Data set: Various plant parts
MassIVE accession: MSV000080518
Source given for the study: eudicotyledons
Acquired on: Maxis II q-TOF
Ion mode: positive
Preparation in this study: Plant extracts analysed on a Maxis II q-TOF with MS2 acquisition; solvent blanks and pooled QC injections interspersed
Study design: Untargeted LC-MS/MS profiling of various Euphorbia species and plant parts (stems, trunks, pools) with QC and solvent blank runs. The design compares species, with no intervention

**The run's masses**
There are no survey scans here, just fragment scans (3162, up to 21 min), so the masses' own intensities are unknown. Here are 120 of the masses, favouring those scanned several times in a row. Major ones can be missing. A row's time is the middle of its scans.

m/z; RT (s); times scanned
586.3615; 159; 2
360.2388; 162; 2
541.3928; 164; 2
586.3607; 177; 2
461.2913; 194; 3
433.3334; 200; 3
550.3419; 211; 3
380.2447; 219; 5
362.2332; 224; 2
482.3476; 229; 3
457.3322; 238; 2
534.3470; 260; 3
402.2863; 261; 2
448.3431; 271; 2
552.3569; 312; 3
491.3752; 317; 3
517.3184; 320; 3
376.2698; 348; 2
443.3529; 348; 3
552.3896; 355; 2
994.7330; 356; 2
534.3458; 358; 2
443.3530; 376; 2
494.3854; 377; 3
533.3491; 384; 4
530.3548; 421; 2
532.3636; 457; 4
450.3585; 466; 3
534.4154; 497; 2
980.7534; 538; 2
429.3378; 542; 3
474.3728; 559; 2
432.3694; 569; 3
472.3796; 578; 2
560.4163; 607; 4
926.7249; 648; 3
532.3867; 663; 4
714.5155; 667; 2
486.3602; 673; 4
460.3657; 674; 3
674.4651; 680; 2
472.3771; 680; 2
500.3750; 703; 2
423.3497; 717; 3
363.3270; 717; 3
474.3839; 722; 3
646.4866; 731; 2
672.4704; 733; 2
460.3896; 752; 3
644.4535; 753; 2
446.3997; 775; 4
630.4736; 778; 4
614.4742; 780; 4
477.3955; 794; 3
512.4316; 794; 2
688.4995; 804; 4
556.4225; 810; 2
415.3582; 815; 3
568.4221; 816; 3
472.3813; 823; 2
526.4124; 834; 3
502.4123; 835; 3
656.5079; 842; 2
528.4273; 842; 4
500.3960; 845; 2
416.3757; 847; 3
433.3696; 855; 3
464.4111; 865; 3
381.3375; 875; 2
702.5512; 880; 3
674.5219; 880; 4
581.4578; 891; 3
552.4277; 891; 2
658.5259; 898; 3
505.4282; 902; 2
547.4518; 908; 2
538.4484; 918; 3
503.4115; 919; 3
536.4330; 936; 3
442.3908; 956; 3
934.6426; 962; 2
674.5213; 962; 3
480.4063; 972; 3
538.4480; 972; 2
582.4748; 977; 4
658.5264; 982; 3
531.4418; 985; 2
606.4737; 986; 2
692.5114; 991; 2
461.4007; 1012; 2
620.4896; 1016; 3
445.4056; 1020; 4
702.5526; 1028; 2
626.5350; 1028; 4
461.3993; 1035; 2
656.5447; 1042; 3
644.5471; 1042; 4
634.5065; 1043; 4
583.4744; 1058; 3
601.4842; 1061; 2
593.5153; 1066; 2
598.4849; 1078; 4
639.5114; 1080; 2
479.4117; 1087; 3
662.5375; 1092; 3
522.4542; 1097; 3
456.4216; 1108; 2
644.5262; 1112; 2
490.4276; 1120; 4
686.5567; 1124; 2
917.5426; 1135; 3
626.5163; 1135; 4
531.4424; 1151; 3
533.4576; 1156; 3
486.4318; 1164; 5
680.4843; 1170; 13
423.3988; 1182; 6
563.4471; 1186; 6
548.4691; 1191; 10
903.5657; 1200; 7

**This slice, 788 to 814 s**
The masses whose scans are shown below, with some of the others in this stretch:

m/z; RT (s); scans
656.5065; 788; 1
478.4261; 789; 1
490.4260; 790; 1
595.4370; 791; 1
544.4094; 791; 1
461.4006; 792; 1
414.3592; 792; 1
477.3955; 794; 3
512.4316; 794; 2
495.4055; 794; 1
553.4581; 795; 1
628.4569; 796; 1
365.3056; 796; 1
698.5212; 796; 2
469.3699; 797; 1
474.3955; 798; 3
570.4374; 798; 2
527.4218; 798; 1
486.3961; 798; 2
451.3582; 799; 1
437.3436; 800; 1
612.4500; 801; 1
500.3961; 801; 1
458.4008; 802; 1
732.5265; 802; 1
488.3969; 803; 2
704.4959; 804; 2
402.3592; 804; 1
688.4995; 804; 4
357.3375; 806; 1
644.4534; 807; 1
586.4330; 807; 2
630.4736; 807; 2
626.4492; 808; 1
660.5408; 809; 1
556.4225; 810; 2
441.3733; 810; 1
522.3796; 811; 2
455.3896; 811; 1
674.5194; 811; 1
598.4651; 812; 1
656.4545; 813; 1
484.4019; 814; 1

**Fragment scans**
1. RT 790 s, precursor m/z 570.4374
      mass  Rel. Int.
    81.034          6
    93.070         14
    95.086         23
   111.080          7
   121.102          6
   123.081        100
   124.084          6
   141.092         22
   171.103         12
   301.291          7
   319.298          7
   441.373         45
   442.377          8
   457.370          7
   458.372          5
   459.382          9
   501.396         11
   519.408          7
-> Likely formula C32H56O7 ([M+NH4]+, ion C32H60NO7+). (p = 0.95).
Peak assignments:
81.034 = C5H5O+
93.070 = C7H9+
95.086 = C7H11+
111.080 = C7H11O+
123.081 = C8H11O+
141.092 = C8H13O2+
171.103 = C9H15O3+
301.291 = C22H37+
441.373 = C30H49O2+
457.370 = C30H49O3+
459.382 = C30H51O3+

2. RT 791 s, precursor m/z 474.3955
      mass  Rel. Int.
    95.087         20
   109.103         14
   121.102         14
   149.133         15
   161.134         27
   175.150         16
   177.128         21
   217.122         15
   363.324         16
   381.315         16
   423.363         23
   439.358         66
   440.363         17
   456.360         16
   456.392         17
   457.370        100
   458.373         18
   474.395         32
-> Ion formula C30H52NO3+; adduct and structure open. (p = 1.00).
Peak assignments:
95.087 = C7H11+
177.128 = C12H17O+
217.122 = C14H17O2+
381.315 = C27H41O+
439.358 = C30H47O2+
456.360 = C30H48O3+•
457.370 = C30H49O3+
474.395 = precursor

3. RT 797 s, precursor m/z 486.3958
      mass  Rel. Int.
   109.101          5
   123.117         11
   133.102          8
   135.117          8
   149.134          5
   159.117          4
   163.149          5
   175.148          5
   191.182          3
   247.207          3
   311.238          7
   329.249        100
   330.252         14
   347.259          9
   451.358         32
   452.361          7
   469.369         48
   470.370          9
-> Likely formula C31H48O3 ([M+NH4]+, ion C31H52NO3+). (p = 0.89).
Peak assignments:
109.101 = C8H13+
311.238 = C22H31O+
329.249 = C22H33O2+
347.259 = C22H35O3+
451.358 = C31H47O2+
469.369 = C31H49O3+

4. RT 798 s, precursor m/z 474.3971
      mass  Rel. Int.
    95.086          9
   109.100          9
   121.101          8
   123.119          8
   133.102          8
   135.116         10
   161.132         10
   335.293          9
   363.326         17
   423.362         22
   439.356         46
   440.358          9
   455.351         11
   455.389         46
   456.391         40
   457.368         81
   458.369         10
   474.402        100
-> Low-mass fragments fit 95.086 C7H11+.

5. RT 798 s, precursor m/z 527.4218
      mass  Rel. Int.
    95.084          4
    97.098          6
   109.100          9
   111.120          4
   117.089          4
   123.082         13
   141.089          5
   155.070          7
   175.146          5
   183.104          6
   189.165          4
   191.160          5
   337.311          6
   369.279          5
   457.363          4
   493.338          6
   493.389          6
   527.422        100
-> Ion formula C33H55N2O3+; adduct and structure open. This ion alone may not settle the call.

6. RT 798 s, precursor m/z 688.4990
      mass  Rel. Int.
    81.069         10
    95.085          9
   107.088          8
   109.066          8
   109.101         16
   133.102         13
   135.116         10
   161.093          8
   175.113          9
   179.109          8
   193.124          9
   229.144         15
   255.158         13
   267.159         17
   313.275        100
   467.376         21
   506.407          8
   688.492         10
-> Likely formula C37H66O10 ([M+NH4]+, ion C37H70NO10+). (p = 0.80).
Peak assignments:
95.085 = C7H11+
109.066 = C7H9O+
109.101 = C8H13+
175.113 = C12H15O+
193.124 = C12H17O2+
229.144 = C12H21O4+
267.159 = C15H23O4+
313.275 = C19H37O3+
467.376 = C28H51O5+
506.407 = C27H56NO7+

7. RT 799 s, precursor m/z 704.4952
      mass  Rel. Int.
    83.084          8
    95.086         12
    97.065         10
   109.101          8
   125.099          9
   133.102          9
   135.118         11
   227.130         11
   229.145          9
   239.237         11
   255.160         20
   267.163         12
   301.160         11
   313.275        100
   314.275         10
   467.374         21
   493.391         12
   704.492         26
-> Tentative composition C37H70NO11+. This scan alone may not settle the call. (p = 0.73).
Peak assignments:
95.086 = C7H11+
97.065 = C6H9O+
109.101 = C8H13+
227.130 = C12H19O4+
229.145 = C12H21O4+
239.237 = C16H31O+
255.160 = C14H23O4+
267.163 = C18H21NO+•
301.160 = C22H21O+
313.275 = C19H37O3+
467.374 = C28H51O5+
493.391 = C30H53O5+
704.492 = precursor

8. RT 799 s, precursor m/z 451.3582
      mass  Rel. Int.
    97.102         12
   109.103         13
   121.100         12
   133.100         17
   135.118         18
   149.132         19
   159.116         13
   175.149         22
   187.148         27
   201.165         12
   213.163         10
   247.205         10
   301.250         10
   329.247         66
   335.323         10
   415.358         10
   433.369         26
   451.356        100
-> Comes out with scan 3, and together they fit one molecule, C31H48O3, as [M+NH4]+ there and [M+H-H2O]+ here. That would make the ion C31H47O2+.
Peak assignments:
97.102 = C7H13+
109.103 = C8H13+
187.148 = C14H19+
201.165 = C15H21+
213.163 = C16H21+
247.205 = C17H27O+
329.247 = C22H33O2+
451.356 = precursor

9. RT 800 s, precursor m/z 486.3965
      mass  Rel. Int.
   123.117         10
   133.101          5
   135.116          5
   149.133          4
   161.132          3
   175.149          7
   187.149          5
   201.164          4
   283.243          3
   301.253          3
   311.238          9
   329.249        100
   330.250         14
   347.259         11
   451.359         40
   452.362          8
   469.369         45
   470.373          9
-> Likely formula C31H48O3 ([M+NH4]+, ion C31H52NO3+). (p = 0.89).
Peak assignments:
187.149 = C14H19+
201.164 = C15H21+
311.238 = C22H31O+
329.249 = C22H33O2+
347.259 = C22H35O3+
451.359 = C31H47O2+
469.369 = C31H49O3+

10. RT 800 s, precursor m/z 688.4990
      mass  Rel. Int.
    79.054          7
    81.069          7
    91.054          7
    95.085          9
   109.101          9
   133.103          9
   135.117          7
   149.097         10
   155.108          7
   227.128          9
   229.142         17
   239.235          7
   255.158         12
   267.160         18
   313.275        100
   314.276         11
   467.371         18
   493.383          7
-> Likely formula C37H66O10 ([M+NH4]+, ion C37H70NO10+). (p = 0.81).
Peak assignments:
79.054 = C6H7+
81.069 = C6H9+
91.054 = C7H7+
95.085 = C7H11+
109.101 = C8H13+
149.097 = C10H13O+
155.108 = C9H15O2+
227.128 = C12H19O4+
267.160 = C15H23O4+
313.275 = C19H37O3+

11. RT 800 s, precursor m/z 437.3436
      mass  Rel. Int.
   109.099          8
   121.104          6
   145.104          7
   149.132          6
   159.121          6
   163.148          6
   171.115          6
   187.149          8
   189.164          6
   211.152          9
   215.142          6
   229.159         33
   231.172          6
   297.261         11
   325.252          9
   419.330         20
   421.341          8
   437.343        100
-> Ion formula C30H45O2+; adduct and structure open.

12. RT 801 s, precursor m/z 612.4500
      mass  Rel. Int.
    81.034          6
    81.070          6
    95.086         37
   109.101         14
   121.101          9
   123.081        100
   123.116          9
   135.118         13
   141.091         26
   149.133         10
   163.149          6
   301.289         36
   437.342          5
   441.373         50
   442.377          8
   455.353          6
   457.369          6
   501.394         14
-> Low-mass fragments fit 109.101 C8H13+, 95.086 C7H11+, 81.070 C6H9+.

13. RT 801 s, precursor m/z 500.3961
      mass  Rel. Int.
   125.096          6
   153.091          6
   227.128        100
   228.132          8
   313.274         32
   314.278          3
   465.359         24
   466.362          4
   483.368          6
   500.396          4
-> Ion formula C28H54NO6+; adduct and structure open. (p = 0.97). Class: Glycerolipids.
Peak assignments:
125.096 = C8H13O+
153.091 = C9H13O2+
227.128 = C12H19O4+
313.274 = C19H37O3+
465.359 = C28H49O5+
483.368 = C28H51O6+
500.396 = precursor

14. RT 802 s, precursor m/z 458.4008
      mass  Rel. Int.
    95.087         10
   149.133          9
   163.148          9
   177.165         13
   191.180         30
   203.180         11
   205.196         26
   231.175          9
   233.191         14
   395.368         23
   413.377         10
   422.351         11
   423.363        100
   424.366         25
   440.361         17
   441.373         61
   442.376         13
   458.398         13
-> Ion formula C30H52NO2+; adduct and structure open. (p = 1.00).
Peak assignments:
95.087 = C7H11+
177.165 = C13H21+
191.180 = C14H23+
203.180 = C15H23+
205.196 = C15H25+
231.175 = C16H23O+
233.191 = C16H25O+
395.368 = C29H47+
413.377 = C29H49O+
423.363 = C30H47O+
441.373 = C30H49O2+
458.398 = precursor

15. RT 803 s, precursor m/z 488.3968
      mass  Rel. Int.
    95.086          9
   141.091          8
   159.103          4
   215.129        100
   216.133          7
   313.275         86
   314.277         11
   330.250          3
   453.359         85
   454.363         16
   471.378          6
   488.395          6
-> Tentative composition C27H54NO6+.
Peak assignments:
95.086 = C7H11+
141.091 = C8H13O2+
159.103 = C8H15O3+
215.129 = C11H19O4+
313.275 = C19H37O3+
453.359 = C27H49O5+
488.395 = precursor

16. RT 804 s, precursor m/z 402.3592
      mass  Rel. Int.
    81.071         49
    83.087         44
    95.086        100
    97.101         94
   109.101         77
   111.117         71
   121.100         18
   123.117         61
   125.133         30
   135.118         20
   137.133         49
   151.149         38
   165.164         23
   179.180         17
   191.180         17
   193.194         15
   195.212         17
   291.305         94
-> Likely formula C23H44O4 ([M+NH4]+, ion C23H48NO4+). (p = 0.99).
Peak assignments:
81.071 = C6H9+
83.087 = C6H11+
95.086 = C7H11+
97.101 = C7H13+
109.101 = C8H13+
111.117 = C8H15+
125.133 = C9H17+
137.133 = C10H17+
151.149 = C11H19+
165.164 = C12H21+
179.180 = C13H23+
191.180 = C14H23+
195.212 = C14H27+
291.305 = C21H39+

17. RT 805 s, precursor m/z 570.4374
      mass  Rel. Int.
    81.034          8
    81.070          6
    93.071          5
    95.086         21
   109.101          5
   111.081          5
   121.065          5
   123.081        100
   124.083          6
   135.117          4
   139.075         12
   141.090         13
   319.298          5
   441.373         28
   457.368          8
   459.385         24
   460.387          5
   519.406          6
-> Likely formula C32H56O7 ([M+NH4]+, ion C32H60NO7+). (p = 0.95).
Peak assignments:
81.034 = C5H5O+
81.070 = C6H9+
93.071 = C7H9+
95.086 = C7H11+
109.101 = C8H13+
111.081 = C7H11O+
121.065 = C8H9O+
123.081 = C8H11O+
139.075 = C8H11O2+
141.090 = C8H13O2+
441.373 = C30H49O2+
457.368 = C30H49O3+
459.385 = C30H51O3+

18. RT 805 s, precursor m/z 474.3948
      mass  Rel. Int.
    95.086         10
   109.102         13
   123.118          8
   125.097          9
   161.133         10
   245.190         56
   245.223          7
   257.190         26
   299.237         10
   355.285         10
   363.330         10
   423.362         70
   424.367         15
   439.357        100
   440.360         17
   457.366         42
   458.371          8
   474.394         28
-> Likely formula C30H48O3 ([M+NH4]+, ion C30H52NO3+). (p = 0.94).
Peak assignments:
95.086 = C7H11+
109.102 = C8H13+
125.097 = C8H13O+
245.190 = C17H25O+
257.190 = C18H25O+
299.237 = C21H31O+
439.357 = C30H47O2+
474.394 = precursor

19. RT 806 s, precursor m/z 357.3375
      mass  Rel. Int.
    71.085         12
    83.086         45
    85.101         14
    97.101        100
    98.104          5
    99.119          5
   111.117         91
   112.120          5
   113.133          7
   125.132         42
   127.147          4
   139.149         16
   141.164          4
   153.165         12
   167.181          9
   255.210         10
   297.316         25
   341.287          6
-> Likely formula C22H44O3 ([M+H]+, ion C22H45O3+). (p = 0.97).
Peak assignments:
71.085 = C5H11+
83.086 = C6H11+
85.101 = C6H13+
97.101 = C7H13+
111.117 = C8H15+
113.133 = C8H17+
125.132 = C9H17+
139.149 = C10H19+
153.165 = C11H21+
167.181 = C12H23+
297.316 = C20H41O+

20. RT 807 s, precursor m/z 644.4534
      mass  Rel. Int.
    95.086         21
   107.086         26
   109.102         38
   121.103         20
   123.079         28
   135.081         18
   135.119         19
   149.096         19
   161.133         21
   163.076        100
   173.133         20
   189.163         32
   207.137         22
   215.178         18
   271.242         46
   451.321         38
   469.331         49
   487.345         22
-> Low-mass fragments fit 173.133 C13H17+, 109.102 C8H13+, 107.086 C8H11+, 95.086 C7H11+. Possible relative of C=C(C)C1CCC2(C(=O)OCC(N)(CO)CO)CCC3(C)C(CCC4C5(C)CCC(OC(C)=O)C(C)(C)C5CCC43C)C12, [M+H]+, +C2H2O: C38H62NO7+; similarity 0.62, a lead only.

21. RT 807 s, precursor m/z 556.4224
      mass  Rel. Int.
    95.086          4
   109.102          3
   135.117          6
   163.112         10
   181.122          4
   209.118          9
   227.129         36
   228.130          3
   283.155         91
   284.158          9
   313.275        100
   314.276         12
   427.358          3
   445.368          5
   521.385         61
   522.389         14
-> Tentative composition C31H58NO7+.
Peak assignments:
163.112 = C11H15O+
209.118 = C12H17O3+
227.129 = C12H19O4+
283.155 = C15H23O5+
313.275 = C19H37O3+
445.368 = C29H49O3+
521.385 = C31H53O6+

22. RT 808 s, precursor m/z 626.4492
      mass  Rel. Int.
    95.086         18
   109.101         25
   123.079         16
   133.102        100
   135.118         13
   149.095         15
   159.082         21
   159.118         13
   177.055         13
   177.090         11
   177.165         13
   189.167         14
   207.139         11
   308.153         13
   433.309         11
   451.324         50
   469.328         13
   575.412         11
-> Low-mass fragments fit 109.101 C8H13+, 95.086 C7H11+.

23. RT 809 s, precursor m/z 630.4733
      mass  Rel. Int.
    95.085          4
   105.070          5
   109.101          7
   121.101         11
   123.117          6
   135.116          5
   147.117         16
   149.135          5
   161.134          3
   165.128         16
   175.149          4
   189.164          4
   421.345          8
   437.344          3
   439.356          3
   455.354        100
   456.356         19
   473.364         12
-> Likely formula C38H60O6 ([M+NH4]+, ion C38H64NO6+). (p = 0.87).
Peak assignments:
105.070 = C8H9+
109.101 = C8H13+
165.128 = C11H17O+
189.164 = C14H21+
421.345 = C30H45O+
455.354 = C30H47O3+
473.364 = C30H49O4+

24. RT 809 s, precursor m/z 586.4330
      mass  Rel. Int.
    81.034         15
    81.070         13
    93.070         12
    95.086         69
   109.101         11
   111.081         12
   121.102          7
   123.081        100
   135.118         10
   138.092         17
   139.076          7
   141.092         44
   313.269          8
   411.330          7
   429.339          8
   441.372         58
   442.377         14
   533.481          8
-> Low-mass fragments fit 109.101 C8H13+, 95.086 C7H11+, 93.070 C7H9+, 81.070 C6H9+.

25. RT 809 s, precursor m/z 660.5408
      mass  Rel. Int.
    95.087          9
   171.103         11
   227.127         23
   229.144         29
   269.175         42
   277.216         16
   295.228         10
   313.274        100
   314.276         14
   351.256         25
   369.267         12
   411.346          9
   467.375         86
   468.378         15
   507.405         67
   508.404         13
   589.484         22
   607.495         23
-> Tentative composition C37H74NO8+.
Peak assignments:
95.087 = C7H11+
171.103 = C9H15O3+
229.144 = C12H21O4+
269.175 = C15H25O4+
277.216 = C18H29O2+
295.228 = C18H31O3+
313.274 = C19H37O3+
351.256 = C21H35O4+
411.346 = C25H47O4+
589.484 = C37H65O5+
607.495 = C37H67O6+

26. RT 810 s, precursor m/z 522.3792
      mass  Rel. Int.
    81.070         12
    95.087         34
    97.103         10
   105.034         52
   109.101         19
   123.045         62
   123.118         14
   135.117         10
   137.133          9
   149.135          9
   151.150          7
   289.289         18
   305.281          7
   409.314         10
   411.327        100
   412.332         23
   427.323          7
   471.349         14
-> Likely formula C30H48O6 ([M+NH4]+, ion C30H52NO6+). (p = 0.83).
Peak assignments:
81.070 = C6H9+
95.087 = C7H11+
97.103 = C7H13+
105.034 = C7H5O+
109.101 = C8H13+
123.045 = C7H7O2+
137.133 = C10H17+
289.289 = C21H37+
409.314 = C28H41O2+
411.327 = C28H43O2+
427.323 = C28H43O3+

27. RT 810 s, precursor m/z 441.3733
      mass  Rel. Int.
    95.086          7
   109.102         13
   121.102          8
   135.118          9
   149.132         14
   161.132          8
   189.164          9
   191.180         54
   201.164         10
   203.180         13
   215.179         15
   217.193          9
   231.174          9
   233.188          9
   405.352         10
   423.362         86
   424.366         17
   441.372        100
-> Ion formula C30H49O2+; adduct and structure open. (p = 1.00).
Peak assignments:
95.086 = C7H11+
109.102 = C8H13+
189.164 = C14H21+
191.180 = C14H23+
201.164 = C15H21+
203.180 = C15H23+
215.179 = C16H23+
231.174 = C16H23O+
405.352 = C30H45+
423.362 = C30H47O+
441.372 = precursor

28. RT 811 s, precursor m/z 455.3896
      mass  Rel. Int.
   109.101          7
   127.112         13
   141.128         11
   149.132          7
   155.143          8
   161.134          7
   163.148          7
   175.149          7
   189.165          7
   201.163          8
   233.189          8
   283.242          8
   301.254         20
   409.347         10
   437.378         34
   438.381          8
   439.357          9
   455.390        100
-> Ion formula C31H51O2+; adduct and structure open. (p = 0.99).
Peak assignments:
109.101 = C8H13+
127.112 = C8H15O+
141.128 = C9H17O+
155.143 = C10H19O+
189.165 = C14H21+
283.242 = C21H31+
301.254 = C21H33O+
409.347 = C29H45O+
437.378 = C31H49O+
439.357 = C30H47O2+
455.390 = precursor

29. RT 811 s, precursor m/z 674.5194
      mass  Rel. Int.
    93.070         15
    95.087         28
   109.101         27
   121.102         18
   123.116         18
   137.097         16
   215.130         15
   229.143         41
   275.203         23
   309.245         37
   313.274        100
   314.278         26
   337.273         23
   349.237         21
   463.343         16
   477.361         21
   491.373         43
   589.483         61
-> Low-mass fragments fit 137.097 C9H13O+, 109.101 C8H13+, 95.087 C7H11+, 93.070 C7H9+.

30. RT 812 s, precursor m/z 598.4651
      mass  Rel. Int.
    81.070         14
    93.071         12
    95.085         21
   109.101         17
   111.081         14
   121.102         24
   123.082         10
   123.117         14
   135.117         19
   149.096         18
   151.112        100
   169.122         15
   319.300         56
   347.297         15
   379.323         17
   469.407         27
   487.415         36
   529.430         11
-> Low-mass fragments fit 123.082 C8H11O+, 111.081 C7H11O+, 109.101 C8H13+, 95.085 C7H11+, 93.071 C7H9+, 81.070 C6H9+.

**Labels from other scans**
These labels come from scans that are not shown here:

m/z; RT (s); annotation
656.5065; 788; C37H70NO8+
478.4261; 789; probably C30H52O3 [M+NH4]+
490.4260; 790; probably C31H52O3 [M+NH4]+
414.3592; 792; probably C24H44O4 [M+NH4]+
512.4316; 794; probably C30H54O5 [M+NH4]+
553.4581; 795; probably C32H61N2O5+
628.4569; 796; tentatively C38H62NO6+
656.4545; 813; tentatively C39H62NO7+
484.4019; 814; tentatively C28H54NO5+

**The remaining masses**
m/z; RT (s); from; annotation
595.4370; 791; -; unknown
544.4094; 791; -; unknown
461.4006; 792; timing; probably [M+H]+ of the molecule that gives 478.4261 (C30H52O3)
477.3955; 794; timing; probably [M+H-H2O]+ of the molecule that gives 512.4316 (C30H54O5)
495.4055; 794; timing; probably [M+H]+ of the molecule that gives 512.4316 (C30H54O5)
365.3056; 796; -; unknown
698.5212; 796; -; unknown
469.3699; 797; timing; probably [M+H]+ of the molecule that gives 486.3961 (C31H48O3)
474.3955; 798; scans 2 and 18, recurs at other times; probably C30H48O3 [M+NH4]+ (perhaps background, or a peak's tail)
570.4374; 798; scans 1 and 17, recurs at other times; probably C32H56O7 [M+NH4]+ (perhaps background, or a peak's tail)
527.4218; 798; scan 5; probably C33H55N2O3+
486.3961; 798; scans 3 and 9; probably C31H48O3 [M+NH4]+
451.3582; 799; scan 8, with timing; probably [M+H-H2O]+ of the molecule that gives 486.3961 (C31H48O3)
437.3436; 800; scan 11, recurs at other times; probably C30H45O2+ (perhaps background, or a peak's tail)
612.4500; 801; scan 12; unknown
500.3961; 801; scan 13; C28H54NO6+
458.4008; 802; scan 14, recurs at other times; C30H52NO2+ (perhaps background, or a peak's tail)
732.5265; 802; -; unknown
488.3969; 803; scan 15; tentatively C27H54NO6+
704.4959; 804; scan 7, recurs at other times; tentatively C37H70NO11+ (perhaps background, or a peak's tail)
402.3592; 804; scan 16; probably C23H44O4 [M+NH4]+
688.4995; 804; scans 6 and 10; probably C37H66O10 [M+NH4]+
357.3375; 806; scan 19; probably C22H44O3 [M+H]+
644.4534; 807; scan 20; unknown
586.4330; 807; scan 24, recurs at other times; unknown (perhaps background, or a peak's tail)
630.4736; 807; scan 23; probably C38H60O6 [M+NH4]+
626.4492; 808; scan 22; unknown
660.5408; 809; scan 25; tentatively C37H74NO8+
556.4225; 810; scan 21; tentatively C31H58NO7+
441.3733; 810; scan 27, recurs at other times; C30H49O2+ (perhaps background, or a peak's tail)
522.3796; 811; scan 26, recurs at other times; probably C30H48O6 [M+NH4]+ (perhaps background, or a peak's tail)
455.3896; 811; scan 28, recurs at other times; C31H51O2+ (perhaps background, or a peak's tail)
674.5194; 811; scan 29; unknown
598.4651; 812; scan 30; unknown

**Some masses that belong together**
- At 789 s, 2 masses probably come from one molecule, C30H52O3: 478.4261 [M+NH4]+ and 461.4006 [M+H]+.
- At 794 s, 3 masses probably come from one molecule, C30H54O5: 512.4316 [M+NH4]+, 495.4055 [M+H]+ and 477.3955 [M+H-H2O]+.
- At 798 s, 3 masses probably come from one molecule, C31H48O3: 486.3961 [M+NH4]+, 469.3699 [M+H]+ and 451.3582 [M+H-H2O]+.